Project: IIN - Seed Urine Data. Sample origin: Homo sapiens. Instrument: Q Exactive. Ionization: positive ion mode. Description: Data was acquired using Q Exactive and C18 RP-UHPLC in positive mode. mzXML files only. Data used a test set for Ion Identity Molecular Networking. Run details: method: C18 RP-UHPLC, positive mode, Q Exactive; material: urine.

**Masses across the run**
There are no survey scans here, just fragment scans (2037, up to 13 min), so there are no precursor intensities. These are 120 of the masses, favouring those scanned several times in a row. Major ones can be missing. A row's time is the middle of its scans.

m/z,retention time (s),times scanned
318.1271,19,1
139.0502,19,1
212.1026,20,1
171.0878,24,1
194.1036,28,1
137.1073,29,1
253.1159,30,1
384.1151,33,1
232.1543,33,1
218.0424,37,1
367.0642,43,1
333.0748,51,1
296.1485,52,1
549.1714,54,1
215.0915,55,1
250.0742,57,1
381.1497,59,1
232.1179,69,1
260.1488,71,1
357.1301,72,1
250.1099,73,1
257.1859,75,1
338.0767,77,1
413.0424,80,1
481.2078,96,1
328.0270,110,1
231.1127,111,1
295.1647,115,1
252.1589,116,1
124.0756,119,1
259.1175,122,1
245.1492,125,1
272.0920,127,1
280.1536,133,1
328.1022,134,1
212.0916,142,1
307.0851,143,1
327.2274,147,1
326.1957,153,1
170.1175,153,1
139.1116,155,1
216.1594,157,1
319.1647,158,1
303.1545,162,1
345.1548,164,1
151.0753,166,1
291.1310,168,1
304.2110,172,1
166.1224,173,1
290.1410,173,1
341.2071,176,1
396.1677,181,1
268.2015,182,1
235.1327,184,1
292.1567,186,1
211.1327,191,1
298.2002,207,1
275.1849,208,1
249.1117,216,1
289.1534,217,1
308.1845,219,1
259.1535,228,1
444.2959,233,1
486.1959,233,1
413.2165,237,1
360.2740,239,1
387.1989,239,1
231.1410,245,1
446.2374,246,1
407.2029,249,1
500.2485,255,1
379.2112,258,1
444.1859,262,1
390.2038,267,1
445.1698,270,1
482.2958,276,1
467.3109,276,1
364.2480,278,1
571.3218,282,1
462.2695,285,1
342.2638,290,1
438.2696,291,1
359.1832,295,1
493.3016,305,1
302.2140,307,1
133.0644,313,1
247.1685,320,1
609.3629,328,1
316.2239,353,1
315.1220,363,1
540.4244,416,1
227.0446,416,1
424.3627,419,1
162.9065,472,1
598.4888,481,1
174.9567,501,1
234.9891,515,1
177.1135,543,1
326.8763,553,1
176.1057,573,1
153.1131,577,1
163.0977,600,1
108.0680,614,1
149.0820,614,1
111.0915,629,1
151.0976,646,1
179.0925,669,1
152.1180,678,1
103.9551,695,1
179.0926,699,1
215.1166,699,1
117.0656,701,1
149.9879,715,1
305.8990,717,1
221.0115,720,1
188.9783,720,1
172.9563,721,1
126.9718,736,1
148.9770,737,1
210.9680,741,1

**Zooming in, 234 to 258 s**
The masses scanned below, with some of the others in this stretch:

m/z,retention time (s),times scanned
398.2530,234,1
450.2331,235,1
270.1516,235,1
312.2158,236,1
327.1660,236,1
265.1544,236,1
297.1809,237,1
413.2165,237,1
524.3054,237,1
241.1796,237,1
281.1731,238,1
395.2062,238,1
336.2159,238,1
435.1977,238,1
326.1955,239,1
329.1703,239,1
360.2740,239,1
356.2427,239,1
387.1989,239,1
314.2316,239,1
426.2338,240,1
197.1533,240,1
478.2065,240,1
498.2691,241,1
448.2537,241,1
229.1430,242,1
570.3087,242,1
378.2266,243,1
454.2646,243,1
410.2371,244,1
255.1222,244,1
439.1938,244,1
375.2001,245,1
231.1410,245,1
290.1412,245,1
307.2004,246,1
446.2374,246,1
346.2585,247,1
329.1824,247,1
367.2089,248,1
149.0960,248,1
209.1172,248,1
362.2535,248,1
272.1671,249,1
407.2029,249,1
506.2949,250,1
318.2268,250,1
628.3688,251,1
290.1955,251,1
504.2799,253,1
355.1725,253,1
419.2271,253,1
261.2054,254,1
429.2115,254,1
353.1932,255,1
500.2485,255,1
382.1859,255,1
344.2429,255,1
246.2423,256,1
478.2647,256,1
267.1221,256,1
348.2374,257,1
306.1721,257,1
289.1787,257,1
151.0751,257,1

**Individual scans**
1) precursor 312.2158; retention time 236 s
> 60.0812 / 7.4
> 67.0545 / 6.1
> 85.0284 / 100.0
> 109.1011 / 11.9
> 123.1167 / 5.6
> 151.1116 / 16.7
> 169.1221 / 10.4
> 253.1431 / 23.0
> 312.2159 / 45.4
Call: acylcarnitine; CAR 10:2; C17H29NO4; [M+H]+.
Peak formulas, by exact mass: 60.0812 = C3H10N+; 67.0545 = C5H7+; 85.0284 = C4H5O2+; 109.1011 = C8H13+; 123.1167 = C9H15+; 151.1116 = C10H15O+; 169.1221 = C10H17O2+; 253.1431 = C14H21O4+; 312.2159 = C17H30NO4+ (precursor)

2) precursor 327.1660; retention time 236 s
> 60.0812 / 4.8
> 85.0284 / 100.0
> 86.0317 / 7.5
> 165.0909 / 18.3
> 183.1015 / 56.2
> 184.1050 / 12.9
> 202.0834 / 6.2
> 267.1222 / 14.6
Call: Fragments with one fitting formula: 85.0284 C4H5O2+. Often a marker: 85.0284 (the acylcarnitine marker); isomers are possible. Formula candidates: C14H23N4O5+ 0.19.

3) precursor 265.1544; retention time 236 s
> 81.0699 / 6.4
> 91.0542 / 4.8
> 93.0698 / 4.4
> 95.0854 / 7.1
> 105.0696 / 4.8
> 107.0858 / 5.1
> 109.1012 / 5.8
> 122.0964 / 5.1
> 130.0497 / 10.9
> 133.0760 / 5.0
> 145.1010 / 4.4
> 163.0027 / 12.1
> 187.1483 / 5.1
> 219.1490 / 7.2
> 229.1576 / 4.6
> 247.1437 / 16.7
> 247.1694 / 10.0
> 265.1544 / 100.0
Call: Tentative composition C14H21N2O3+.
Peak formulas, by exact mass: 81.0699 = C6H9+; 91.0542 = C7H7+; 93.0698 = C7H9+; 95.0854 = C7H11+; 105.0696 = C8H9+; 107.0858 = C8H11+; 109.1012 = C8H13+; 122.0964 = C8H12N+; 130.0497 = C5H8NO3+; 133.0760 = C8H9N2+; 145.1010 = C11H13+; 219.1490 = C13H19N2O+; 247.1437 = C14H19N2O2+; 265.1544 = C14H21N2O3+ (precursor)

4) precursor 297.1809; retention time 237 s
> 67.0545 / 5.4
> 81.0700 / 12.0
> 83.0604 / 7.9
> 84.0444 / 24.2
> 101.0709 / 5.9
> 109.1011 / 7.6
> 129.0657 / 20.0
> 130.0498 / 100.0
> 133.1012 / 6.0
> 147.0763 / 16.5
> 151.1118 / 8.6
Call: C15H25N2O4+; most likely C15H24N2O4 as [M+H]+. No structure assigned.
Peak formulas, by exact mass: 67.0545 = C5H7+; 81.0700 = C6H9+; 83.0604 = C4H7N2+; 84.0444 = C4H6NO+; 101.0709 = C4H9N2O+; 109.1011 = C8H13+; 129.0657 = C5H9N2O2+; 130.0498 = C5H8NO3+; 133.1012 = C10H13+; 147.0763 = C5H11N2O3+; 151.1118 = C10H15O+

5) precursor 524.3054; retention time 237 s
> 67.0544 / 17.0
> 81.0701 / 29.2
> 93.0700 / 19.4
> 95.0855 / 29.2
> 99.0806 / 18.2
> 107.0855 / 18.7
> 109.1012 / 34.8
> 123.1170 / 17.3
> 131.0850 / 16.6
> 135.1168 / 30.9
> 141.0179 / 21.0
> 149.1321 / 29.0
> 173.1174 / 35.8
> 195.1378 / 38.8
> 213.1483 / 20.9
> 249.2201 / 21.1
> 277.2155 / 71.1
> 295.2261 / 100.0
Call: C24H46NO11+; most likely C24H42O11 as [M+NH4]+. No structure assigned.
Peak formulas, by exact mass: 67.0544 = C5H7+; 81.0701 = C6H9+; 93.0700 = C7H9+; 95.0855 = C7H11+; 99.0806 = C6H11O+; 107.0855 = C8H11+; 109.1012 = C8H13+; 123.1170 = C9H15+; 131.0850 = C10H11+; 135.1168 = C10H15+; 141.0179 = C6H5O4+; 149.1321 = C11H17+; 173.1174 = C9H17O3+; 195.1378 = C12H19O2+; 213.1483 = C12H21O3+; 249.2201 = C17H29O+; 277.2155 = C18H29O2+; 295.2261 = C18H31O3+

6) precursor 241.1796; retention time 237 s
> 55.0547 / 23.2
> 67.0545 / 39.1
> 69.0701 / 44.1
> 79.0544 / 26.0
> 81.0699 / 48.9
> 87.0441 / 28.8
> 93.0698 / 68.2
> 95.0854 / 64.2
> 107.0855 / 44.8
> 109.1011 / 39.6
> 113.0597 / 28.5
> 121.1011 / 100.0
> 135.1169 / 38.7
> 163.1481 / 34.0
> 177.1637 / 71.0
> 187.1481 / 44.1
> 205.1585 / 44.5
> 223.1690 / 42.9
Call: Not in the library, but it fragments like 2-(7-hydroxy-6-methyloctyl)-2H-furan-5-one (CC(O)C(C)CCCCCC1C=CC(=O)O1) offset by +14.0157 = +CH2. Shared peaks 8, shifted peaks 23. Formula C14H24O3, [M+H]+. Treat the relationship as a lead only.
Peak formulas, by exact mass: 55.0547 = C4H7+; 67.0545 = C5H7+; 69.0701 = C5H9+; 79.0544 = C6H7+; 81.0699 = C6H9+; 93.0698 = C7H9+; 95.0854 = C7H11+; 107.0855 = C8H11+; 109.1011 = C8H13+; 121.1011 = C9H13+; 135.1169 = C10H15+; 163.1481 = C12H19+; 177.1637 = C13H21+; 187.1481 = C14H19+; 205.1585 = C14H21O+; 223.1690 = C14H23O2+

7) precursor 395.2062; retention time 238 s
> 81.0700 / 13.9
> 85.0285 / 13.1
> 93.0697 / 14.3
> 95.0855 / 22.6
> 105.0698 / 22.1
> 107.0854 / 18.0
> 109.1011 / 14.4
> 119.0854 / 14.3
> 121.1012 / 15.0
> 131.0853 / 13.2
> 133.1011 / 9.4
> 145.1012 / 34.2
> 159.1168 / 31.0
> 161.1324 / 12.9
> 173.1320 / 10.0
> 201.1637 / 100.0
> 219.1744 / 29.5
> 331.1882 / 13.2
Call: Tentative composition C21H31O7+.
Peak formulas, by exact mass: 81.0700 = C6H9+; 85.0285 = C4H5O2+; 93.0697 = C7H9+; 95.0855 = C7H11+; 105.0698 = C8H9+; 107.0854 = C8H11+; 109.1011 = C8H13+; 119.0854 = C9H11+; 121.1012 = C9H13+; 131.0853 = C10H11+; 133.1011 = C10H13+; 145.1012 = C11H13+; 159.1168 = C12H15+; 161.1324 = C12H17+; 173.1320 = C13H17+; 201.1637 = C15H21+; 219.1744 = C15H23O+

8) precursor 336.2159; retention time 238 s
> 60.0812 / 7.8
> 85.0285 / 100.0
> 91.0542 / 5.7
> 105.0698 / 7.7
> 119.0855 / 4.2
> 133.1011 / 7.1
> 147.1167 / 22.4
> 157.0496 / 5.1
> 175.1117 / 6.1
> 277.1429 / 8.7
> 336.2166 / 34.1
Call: Composition C19H30NO4+; not identified further. Likely class: Fatty Acyls.
Peak formulas, by exact mass: 60.0812 = C3H10N+; 85.0285 = C4H5O2+; 91.0542 = C7H7+; 105.0698 = C8H9+; 119.0855 = C9H11+; 133.1011 = C10H13+; 147.1167 = C11H15+; 157.0496 = C7H9O4+; 175.1117 = C12H15O+; 277.1429 = C16H21O4+; 336.2166 = C19H30NO4+ (precursor)

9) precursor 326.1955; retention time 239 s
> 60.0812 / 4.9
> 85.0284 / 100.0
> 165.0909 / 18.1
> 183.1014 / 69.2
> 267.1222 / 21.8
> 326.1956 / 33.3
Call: CAR 10:3;O, C17H27NO5, [M+H]+; acylcarnitine by its class-specific fragments. The places of the oxygens and of any double bond are not determined.
Peak formulas, by exact mass: 60.0812 = C3H10N+; 85.0284 = C4H5O2+; 165.0909 = C10H13O2+; 183.1014 = C10H15O3+; 267.1222 = C14H19O5+; 326.1956 = C17H28NO5+ (precursor)

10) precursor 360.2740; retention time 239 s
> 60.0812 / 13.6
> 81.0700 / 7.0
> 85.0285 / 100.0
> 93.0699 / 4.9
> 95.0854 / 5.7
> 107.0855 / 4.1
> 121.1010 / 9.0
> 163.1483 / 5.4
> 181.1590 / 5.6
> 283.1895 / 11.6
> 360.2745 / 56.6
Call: [M+H]+ of CAR 12:0;O, C19H37NO5 (rule-based lipid annotation).
Peak formulas, by exact mass: 60.0812 = C3H10N+; 81.0700 = C6H9+; 85.0285 = C4H5O2+; 93.0699 = C7H9+; 95.0854 = C7H11+; 107.0855 = C8H11+; 121.1010 = C9H13+; 163.1483 = C12H19+; 181.1590 = C12H21O+; 283.1895 = C16H27O4+; 360.2745 = C19H38NO5+ (precursor)

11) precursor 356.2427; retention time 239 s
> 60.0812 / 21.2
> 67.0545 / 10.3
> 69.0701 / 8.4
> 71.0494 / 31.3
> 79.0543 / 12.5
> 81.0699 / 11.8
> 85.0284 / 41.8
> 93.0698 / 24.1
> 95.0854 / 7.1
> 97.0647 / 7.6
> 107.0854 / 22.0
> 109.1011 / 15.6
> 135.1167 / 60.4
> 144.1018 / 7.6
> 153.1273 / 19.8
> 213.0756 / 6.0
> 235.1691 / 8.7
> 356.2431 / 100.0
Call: Lipid: CAR 12:2;O (C19H33NO5, [M+H]+).
Peak formulas, by exact mass: 60.0812 = C3H10N+; 67.0545 = C5H7+; 69.0701 = C5H9+; 71.0494 = C4H7O+; 79.0543 = C6H7+; 81.0699 = C6H9+; 85.0284 = C4H5O2+; 93.0698 = C7H9+; 95.0854 = C7H11+; 97.0647 = C6H9O+; 107.0854 = C8H11+; 109.1011 = C8H13+; 135.1167 = C10H15+; 144.1018 = C7H14NO2+; 153.1273 = C10H17O+; 213.0756 = C10H13O5+; 235.1691 = C15H23O2+; 356.2431 = C19H34NO5+ (precursor)

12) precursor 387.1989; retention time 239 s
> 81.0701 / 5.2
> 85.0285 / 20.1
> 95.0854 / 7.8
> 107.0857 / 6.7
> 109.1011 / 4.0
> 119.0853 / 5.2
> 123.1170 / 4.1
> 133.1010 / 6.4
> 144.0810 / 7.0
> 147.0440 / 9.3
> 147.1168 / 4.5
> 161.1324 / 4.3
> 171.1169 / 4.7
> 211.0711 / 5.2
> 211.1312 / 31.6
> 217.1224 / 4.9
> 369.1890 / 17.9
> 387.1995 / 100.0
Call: Precursor loses H2O to 369.1890. Fragments with one fitting formula: 171.1169 C13H15+, 161.1324 C12H17+, 147.1168 C11H15+, 144.0810 C10H10N+, 133.1010 C10H13+, 123.1170 C9H15+, 119.0853 C9H11+, 109.1011 C8H13+, 107.0857 C8H11+, 95.0854 C7H11+, 85.0285 C4H5O2+, 81.0701 C6H9+.

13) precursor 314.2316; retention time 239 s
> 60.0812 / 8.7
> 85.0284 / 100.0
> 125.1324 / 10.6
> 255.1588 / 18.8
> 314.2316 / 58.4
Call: CAR 10:1, C17H31NO4, [M+H]+; acylcarnitine by its class-specific fragments. The chain is known only by its carbons and double bonds.
Peak formulas, by exact mass: 60.0812 = C3H10N+; 85.0284 = C4H5O2+; 125.1324 = C9H17+; 255.1588 = C14H23O4+; 314.2316 = C17H32NO4+ (precursor)

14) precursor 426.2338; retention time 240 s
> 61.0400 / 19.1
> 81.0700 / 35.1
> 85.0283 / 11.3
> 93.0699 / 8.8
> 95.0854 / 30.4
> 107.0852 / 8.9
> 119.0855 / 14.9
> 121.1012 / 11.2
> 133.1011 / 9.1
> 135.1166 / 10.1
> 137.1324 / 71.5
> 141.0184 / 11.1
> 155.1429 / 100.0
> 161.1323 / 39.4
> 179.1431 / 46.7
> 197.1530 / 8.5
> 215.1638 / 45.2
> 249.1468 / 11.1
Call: C18H36NO10+; most likely C18H32O10 as [M+NH4]+. No structure assigned.
Peak formulas, by exact mass: 81.0700 = C6H9+; 85.0283 = C4H5O2+; 93.0699 = C7H9+; 95.0854 = C7H11+; 107.0852 = C8H11+; 119.0855 = C9H11+; 121.1012 = C9H13+; 133.1011 = C10H13+; 135.1166 = C10H15+; 137.1324 = C10H17+; 141.0184 = C6H5O4+; 155.1429 = C10H19O+; 161.1323 = C12H17+; 179.1431 = C12H19O+; 197.1530 = C12H21O2+; 215.1638 = C12H23O3+

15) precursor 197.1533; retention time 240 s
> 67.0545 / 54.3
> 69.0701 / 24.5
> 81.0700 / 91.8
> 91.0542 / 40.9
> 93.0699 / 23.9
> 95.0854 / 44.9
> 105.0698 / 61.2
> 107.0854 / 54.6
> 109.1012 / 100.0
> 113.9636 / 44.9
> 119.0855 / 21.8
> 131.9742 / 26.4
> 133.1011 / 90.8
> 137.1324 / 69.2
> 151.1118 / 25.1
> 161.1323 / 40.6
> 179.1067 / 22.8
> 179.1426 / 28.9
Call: Composition C12H21O2+; not identified further.
Peak formulas, by exact mass: 67.0545 = C5H7+; 69.0701 = C5H9+; 81.0700 = C6H9+; 91.0542 = C7H7+; 93.0699 = C7H9+; 95.0854 = C7H11+; 105.0698 = C8H9+; 107.0854 = C8H11+; 109.1012 = C8H13+; 119.0855 = C9H11+; 133.1011 = C10H13+; 137.1324 = C10H17+; 151.1118 = C10H15O+; 161.1323 = C12H17+; 179.1426 = C12H19O+

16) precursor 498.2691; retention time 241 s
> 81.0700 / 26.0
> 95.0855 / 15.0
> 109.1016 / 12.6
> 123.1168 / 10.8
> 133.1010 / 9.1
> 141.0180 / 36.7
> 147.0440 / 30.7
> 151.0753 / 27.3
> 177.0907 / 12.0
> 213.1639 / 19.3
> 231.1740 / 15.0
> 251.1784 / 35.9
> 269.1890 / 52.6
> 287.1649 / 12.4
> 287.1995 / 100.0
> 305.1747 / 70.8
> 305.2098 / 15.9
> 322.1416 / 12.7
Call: C25H40NO9+; most likely C25H36O9 as [M+NH4]+. No structure assigned. Likely class: Steroids and steroid derivatives.
Peak formulas, by exact mass: 81.0700 = C6H9+; 95.0855 = C7H11+; 109.1016 = C8H13+; 123.1168 = C9H15+; 133.1010 = C10H13+; 141.0180 = C6H5O4+; 147.0440 = C9H7O2+; 151.0753 = C9H11O2+; 177.0907 = C11H13O2+; 213.1639 = C16H21+; 231.1740 = C16H23O+; 251.1784 = C19H23+; 269.1890 = C19H25O+; 287.1649 = C18H23O3+; 287.1995 = C19H27O2+; 305.1747 = C18H25O4+; 305.2098 = C19H29O3+; 322.1416 = C17H22O6+•
Ranked candidates for C25H36O9 [M+NH4]+: 11-Oxo-androsterone glucuronide, CC12CC(=O)C3C(CCC4CC(OC5OC(C(=O)O)C(O)C(O)C5O)CCC43C)C1CCC2=O, p=10%; none of these, p=90%

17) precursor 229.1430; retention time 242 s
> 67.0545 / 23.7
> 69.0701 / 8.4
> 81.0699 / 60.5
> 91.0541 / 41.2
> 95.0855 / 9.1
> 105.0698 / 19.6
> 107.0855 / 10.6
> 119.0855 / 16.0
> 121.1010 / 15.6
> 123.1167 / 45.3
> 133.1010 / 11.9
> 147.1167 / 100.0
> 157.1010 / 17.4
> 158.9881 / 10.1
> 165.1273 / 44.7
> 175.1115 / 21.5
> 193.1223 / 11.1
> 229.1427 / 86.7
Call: FA 12:2;O2, C12H20O4, [M+H]+ (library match). Only the carbons, unsaturation and extra oxygens of the chain are known.
Peak formulas, by exact mass: 67.0545 = C5H7+; 69.0701 = C5H9+; 81.0699 = C6H9+; 91.0541 = C7H7+; 95.0855 = C7H11+; 105.0698 = C8H9+; 107.0855 = C8H11+; 119.0855 = C9H11+; 121.1010 = C9H13+; 123.1167 = C9H15+; 133.1010 = C10H13+; 147.1167 = C11H15+; 157.1010 = C12H13+; 165.1273 = C11H17O+; 175.1115 = C12H15O+; 193.1223 = C12H17O2+; 229.1427 = C12H21O4+ (precursor)

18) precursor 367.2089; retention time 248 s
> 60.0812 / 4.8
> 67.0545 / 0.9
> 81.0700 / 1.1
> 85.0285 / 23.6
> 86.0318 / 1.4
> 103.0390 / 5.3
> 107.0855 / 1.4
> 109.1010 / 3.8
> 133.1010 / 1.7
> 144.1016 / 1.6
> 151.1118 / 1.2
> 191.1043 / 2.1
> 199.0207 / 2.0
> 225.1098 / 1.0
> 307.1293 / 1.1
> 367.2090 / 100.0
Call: C18H32NaO6+; most likely C18H32O6 as [M+Na]+. No structure assigned. Another ion of the same compound would help confirm this.
Peak formulas, by exact mass: 67.0545 = C5H7+; 81.0700 = C6H9+; 85.0285 = C4H5O2+; 103.0390 = C4H7O3+; 107.0855 = C8H11+; 109.1010 = C8H13+; 133.1010 = C10H13+; 151.1118 = C10H15O+; 191.1043 = C10H16NaO2+; 199.0207 = C6H8NaO6+; 225.1098 = C10H18NaO4+; 367.2090 = C18H32NaO6+ (precursor)

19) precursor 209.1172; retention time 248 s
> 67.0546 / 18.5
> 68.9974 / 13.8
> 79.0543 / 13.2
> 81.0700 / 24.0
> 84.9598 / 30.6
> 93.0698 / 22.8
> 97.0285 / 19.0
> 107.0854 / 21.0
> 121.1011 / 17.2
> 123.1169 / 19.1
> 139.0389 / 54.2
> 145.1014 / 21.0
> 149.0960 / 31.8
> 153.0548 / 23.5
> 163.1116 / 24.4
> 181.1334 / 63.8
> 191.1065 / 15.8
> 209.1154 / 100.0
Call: Precursor loses CH2O2 to 163.1116, C4H8 to 153.0548, C2H4O2 to 149.0960, CH2O2 + H2O to 145.1014. Fragments with one fitting formula: 153.0548 C8H9O3+, 149.0960 C10H13O+, 145.1014 C11H13+, 139.0389 C7H7O3+, 123.1169 C9H15+, 121.1011 C9H13+, 107.0854 C8H11+, 97.0285 C5H5O2+, 93.0698 C7H9+, 81.0700 C6H9+, 79.0543 C6H7+, 67.0546 C5H7+.

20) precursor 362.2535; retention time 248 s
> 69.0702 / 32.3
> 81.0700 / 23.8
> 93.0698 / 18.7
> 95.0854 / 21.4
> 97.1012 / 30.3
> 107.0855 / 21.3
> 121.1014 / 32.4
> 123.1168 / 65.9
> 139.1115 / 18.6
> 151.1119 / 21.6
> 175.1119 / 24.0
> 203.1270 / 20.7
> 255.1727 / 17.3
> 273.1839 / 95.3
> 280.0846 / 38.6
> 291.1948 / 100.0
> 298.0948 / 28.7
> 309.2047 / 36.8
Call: Elutes with scan 18, and the two masses fit one molecule, C18H32O6, as [M+Na]+ there and [M+NH4]+ here. So this ion is probably C18H36NO6+.
Peak formulas, by exact mass: 69.0702 = C5H9+; 81.0700 = C6H9+; 93.0698 = C7H9+; 95.0854 = C7H11+; 97.1012 = C7H13+; 107.0855 = C8H11+; 121.1014 = C9H13+; 123.1168 = C9H15+; 139.1115 = C9H15O+; 151.1119 = C10H15O+; 175.1119 = C12H15O+; 203.1270 = C10H19O4+; 273.1839 = C18H25O2+; 291.1948 = C18H27O3+; 309.2047 = C18H29O4+
Ranked candidates for C18H32O6 [M+NH4]+: delta14-9-PhytoF, CCC(O)C=CC(O)C1CC(O)C(CCCCCCCC(=O)O)O1, p=19%; delta14-10-PhytoF, CCC(O)C=CC1OC(C(O)CCCCCCCC(=O)O)CC1O, p=13%; FA 18:2+4O, CCC(O)C1CC(O)C(C=CC(O)CCCCCCCC(=O)O)O1, p=5%; 2,3-dinor-TXB1, CCCCCC(O)C=CC1OC(O)CC(O)C1CCCCC(=O)O, p=4%; none of these, p=59%

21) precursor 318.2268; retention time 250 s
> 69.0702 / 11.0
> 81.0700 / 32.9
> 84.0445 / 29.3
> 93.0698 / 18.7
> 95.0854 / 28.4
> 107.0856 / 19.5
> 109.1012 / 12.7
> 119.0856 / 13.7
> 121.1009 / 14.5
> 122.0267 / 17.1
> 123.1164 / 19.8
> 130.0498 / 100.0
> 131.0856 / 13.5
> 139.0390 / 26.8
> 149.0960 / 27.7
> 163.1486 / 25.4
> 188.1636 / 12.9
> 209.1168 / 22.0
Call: Tentative composition C16H32NO5+.
Peak formulas, by exact mass: 69.0702 = C5H9+; 81.0700 = C6H9+; 93.0698 = C7H9+; 95.0854 = C7H11+; 107.0856 = C8H11+; 109.1012 = C8H13+; 119.0856 = C9H11+; 121.1009 = C9H13+; 123.1164 = C9H15+; 131.0856 = C10H11+; 139.0390 = C7H7O3+; 149.0960 = C10H13O+; 163.1486 = C12H19+; 188.1636 = C10H22NO2+

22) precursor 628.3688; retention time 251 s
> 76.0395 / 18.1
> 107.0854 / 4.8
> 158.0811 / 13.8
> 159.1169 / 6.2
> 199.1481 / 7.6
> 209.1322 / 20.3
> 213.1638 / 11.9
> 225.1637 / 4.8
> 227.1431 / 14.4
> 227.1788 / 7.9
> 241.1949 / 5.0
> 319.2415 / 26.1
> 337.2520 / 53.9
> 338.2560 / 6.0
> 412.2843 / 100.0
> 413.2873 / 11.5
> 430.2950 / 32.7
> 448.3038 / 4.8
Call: C32H54NO11+; most likely C32H53NO11 as [M+H]+. No structure assigned.
Peak formulas, by exact mass: 76.0395 = C2H6NO2+; 107.0854 = C8H11+; 158.0811 = C7H12NO3+; 159.1169 = C12H15+; 199.1481 = C15H19+; 209.1322 = C16H17+; 213.1638 = C16H21+; 225.1637 = C17H21+; 227.1431 = C16H19O+; 227.1788 = C17H23+; 241.1949 = C18H25+; 319.2415 = C24H31+; 337.2520 = C24H33O+; 430.2950 = C26H40NO4+; 448.3038 = C26H42NO5+
Ranked candidates for C32H53NO11 [M+H]+: CC(CCC(=O)NCC(=O)O)C1CCC2C3C(O)CC4CC(OC5OC(CO)C(O)C(O)C5O)CCC4(C)C3CC(O)C12C (in silico), p=8%; CC(CCC(=O)NCC(=O)O)C1CCC2C3C(O)CC4CC(O)CCC4(C)C3CC(OC3OC(CO)C(O)C(O)C3O)C12C (in silico), p=3%; none of these, p=89%

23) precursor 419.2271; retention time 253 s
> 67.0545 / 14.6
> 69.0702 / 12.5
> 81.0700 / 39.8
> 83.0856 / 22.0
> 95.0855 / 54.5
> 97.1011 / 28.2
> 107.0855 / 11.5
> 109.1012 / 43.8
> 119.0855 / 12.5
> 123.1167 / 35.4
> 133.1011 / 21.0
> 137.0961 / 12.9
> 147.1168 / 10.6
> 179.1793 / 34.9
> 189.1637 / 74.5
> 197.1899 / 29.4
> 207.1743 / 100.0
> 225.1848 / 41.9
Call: C20H35O9+; most likely C20H34O9 as [M+H]+. No structure assigned.
Peak formulas, by exact mass: 67.0545 = C5H7+; 69.0702 = C5H9+; 81.0700 = C6H9+; 83.0856 = C6H11+; 95.0855 = C7H11+; 97.1011 = C7H13+; 107.0855 = C8H11+; 109.1012 = C8H13+; 119.0855 = C9H11+; 123.1167 = C9H15+; 133.1011 = C10H13+; 137.0961 = C9H13O+; 147.1168 = C11H15+; 179.1793 = C13H23+; 189.1637 = C14H21+; 197.1899 = C13H25O+; 207.1743 = C14H23O+; 225.1848 = C14H25O2+

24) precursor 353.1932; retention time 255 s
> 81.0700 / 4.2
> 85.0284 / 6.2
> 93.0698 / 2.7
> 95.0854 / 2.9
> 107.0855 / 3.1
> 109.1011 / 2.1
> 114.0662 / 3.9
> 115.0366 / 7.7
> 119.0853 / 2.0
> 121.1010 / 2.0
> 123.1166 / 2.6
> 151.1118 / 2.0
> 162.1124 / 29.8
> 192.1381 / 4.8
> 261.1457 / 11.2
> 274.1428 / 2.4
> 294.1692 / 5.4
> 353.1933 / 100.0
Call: Composition C17H30NaO6+; not identified further. Another ion of the same compound would help confirm this.

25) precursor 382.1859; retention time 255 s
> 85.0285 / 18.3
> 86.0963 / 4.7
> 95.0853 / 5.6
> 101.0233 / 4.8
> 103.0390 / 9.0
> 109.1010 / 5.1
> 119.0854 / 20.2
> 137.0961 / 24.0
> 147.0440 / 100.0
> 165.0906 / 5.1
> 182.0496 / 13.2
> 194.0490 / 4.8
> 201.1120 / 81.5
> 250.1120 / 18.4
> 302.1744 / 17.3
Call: C19H28NO7+; most likely C19H24O7 as [M+NH4]+. No structure assigned.
Peak formulas, by exact mass: 85.0285 = C4H5O2+; 95.0853 = C7H11+; 101.0233 = C4H5O3+; 103.0390 = C4H7O3+; 109.1010 = C8H13+; 119.0854 = C9H11+; 137.0961 = C9H13O+; 147.0440 = C9H7O2+; 165.0906 = C10H13O2+; 201.1120 = C10H17O4+; 302.1744 = C18H24NO3+

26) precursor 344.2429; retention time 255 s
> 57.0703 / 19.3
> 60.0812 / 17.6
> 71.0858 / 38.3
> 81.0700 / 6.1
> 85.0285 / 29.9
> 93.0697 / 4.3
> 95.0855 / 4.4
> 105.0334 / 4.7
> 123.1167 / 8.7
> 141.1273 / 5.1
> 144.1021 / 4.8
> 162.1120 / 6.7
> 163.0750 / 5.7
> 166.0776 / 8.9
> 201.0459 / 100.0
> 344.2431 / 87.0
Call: Composition C18H34NO5+; not identified further. A better scan would help confirm this.
Peak formulas, by exact mass: 57.0703 = C4H9+; 60.0812 = C3H10N+; 71.0858 = C5H11+; 81.0700 = C6H9+; 85.0285 = C4H5O2+; 93.0697 = C7H9+; 95.0855 = C7H11+; 105.0334 = C7H5O+; 123.1167 = C9H15+; 141.1273 = C9H17O+; 144.1021 = C7H14NO2+; 162.1120 = C7H16NO3+; 163.0750 = C10H11O2+; 344.2431 = C18H34NO5+ (precursor)

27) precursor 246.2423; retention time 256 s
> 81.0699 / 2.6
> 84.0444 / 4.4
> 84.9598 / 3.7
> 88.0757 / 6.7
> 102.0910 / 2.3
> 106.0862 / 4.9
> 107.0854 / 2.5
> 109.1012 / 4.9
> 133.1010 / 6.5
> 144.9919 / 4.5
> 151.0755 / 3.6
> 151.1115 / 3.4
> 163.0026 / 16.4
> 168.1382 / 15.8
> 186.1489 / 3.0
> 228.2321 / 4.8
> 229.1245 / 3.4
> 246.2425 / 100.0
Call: Composition C14H32NO2+; not identified further.

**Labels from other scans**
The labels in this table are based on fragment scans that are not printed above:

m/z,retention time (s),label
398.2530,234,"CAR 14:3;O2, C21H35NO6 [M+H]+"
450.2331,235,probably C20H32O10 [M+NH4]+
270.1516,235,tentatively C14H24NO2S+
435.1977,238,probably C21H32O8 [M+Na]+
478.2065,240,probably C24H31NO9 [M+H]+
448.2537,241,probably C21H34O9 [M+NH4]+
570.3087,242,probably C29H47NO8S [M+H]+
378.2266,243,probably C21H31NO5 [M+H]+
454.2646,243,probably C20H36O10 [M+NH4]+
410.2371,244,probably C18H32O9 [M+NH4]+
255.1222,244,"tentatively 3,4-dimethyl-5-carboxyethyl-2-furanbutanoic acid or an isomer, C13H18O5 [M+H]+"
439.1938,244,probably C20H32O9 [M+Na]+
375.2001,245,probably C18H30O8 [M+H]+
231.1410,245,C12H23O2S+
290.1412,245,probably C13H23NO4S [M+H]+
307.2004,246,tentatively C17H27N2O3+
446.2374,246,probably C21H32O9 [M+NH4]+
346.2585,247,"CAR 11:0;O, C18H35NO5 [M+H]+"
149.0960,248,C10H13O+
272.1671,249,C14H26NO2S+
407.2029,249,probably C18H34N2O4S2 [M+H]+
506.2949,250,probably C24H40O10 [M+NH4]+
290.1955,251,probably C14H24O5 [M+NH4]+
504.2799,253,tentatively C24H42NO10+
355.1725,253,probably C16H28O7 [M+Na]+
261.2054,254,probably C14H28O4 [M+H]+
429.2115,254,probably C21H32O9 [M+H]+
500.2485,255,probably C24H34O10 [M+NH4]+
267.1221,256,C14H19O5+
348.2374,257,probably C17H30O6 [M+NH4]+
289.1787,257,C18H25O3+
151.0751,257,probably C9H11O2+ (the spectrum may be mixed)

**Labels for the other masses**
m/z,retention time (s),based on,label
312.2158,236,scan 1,"CAR 10:2, C17H29NO4 [M+H]+"
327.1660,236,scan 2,no label
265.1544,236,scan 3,tentatively C14H21N2O3+
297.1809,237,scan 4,probably C15H24N2O4 [M+H]+
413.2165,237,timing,probably [M+H]+ of the molecule that gives 435.1977 (C21H32O8)
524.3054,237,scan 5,probably C24H42O11 [M+NH4]+
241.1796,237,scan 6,probably C14H24O3 [M+H]+
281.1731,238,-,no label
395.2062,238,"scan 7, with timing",probably [M+H-2H2O]+ of the molecule that gives 448.2537 (C21H34O9)
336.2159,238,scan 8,C19H30NO4+
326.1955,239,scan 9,"CAR 10:3;O, C17H27NO5 [M+H]+"
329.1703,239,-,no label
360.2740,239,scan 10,"CAR 12:0;O, C19H37NO5 [M+H]+"
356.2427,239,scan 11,"CAR 12:2;O, C19H33NO5 [M+H]+"
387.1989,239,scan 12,no label
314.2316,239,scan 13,"CAR 10:1, C17H31NO4 [M+H]+"
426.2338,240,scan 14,probably C18H32O10 [M+NH4]+
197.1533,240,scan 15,C12H21O2+
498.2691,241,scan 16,probably C25H36O9 [M+NH4]+
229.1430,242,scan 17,"putatively FA 12:2;O2, C12H20O4 [M+H]+"
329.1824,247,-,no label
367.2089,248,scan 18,probably C18H32O6 [M+Na]+
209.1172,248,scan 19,no label
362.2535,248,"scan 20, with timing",probably [M+NH4]+ of the molecule that gives 367.2089 (C18H32O6)
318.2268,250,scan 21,tentatively C16H32NO5+
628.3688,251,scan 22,probably C32H53NO11 [M+H]+
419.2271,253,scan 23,probably C20H34O9 [M+H]+
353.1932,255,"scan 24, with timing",probably [M+Na]+ of the molecule that gives 348.2374 (C17H30O6)
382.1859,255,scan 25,probably C19H24O7 [M+NH4]+
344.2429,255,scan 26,probably C18H34NO5+
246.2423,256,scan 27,probably C14H32NO2+
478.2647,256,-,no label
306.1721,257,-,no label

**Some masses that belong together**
- At 238 s, 2 masses probably come from one molecule, C21H32O8: 435.1977 [M+Na]+ and 413.2165 [M+H]+.
- At 241 s, 2 masses probably come from one molecule, C21H34O9: 448.2537 [M+NH4]+ and 395.2062 [M+H-2H2O]+.
- At 248 s, 2 masses probably come from one molecule, C18H32O6: 367.2089 [M+Na]+ and 362.2535 [M+NH4]+.
- At 257 s, 2 masses probably come from one molecule, C17H30O6: 348.2374 [M+NH4]+ and 353.1932 [M+Na]+.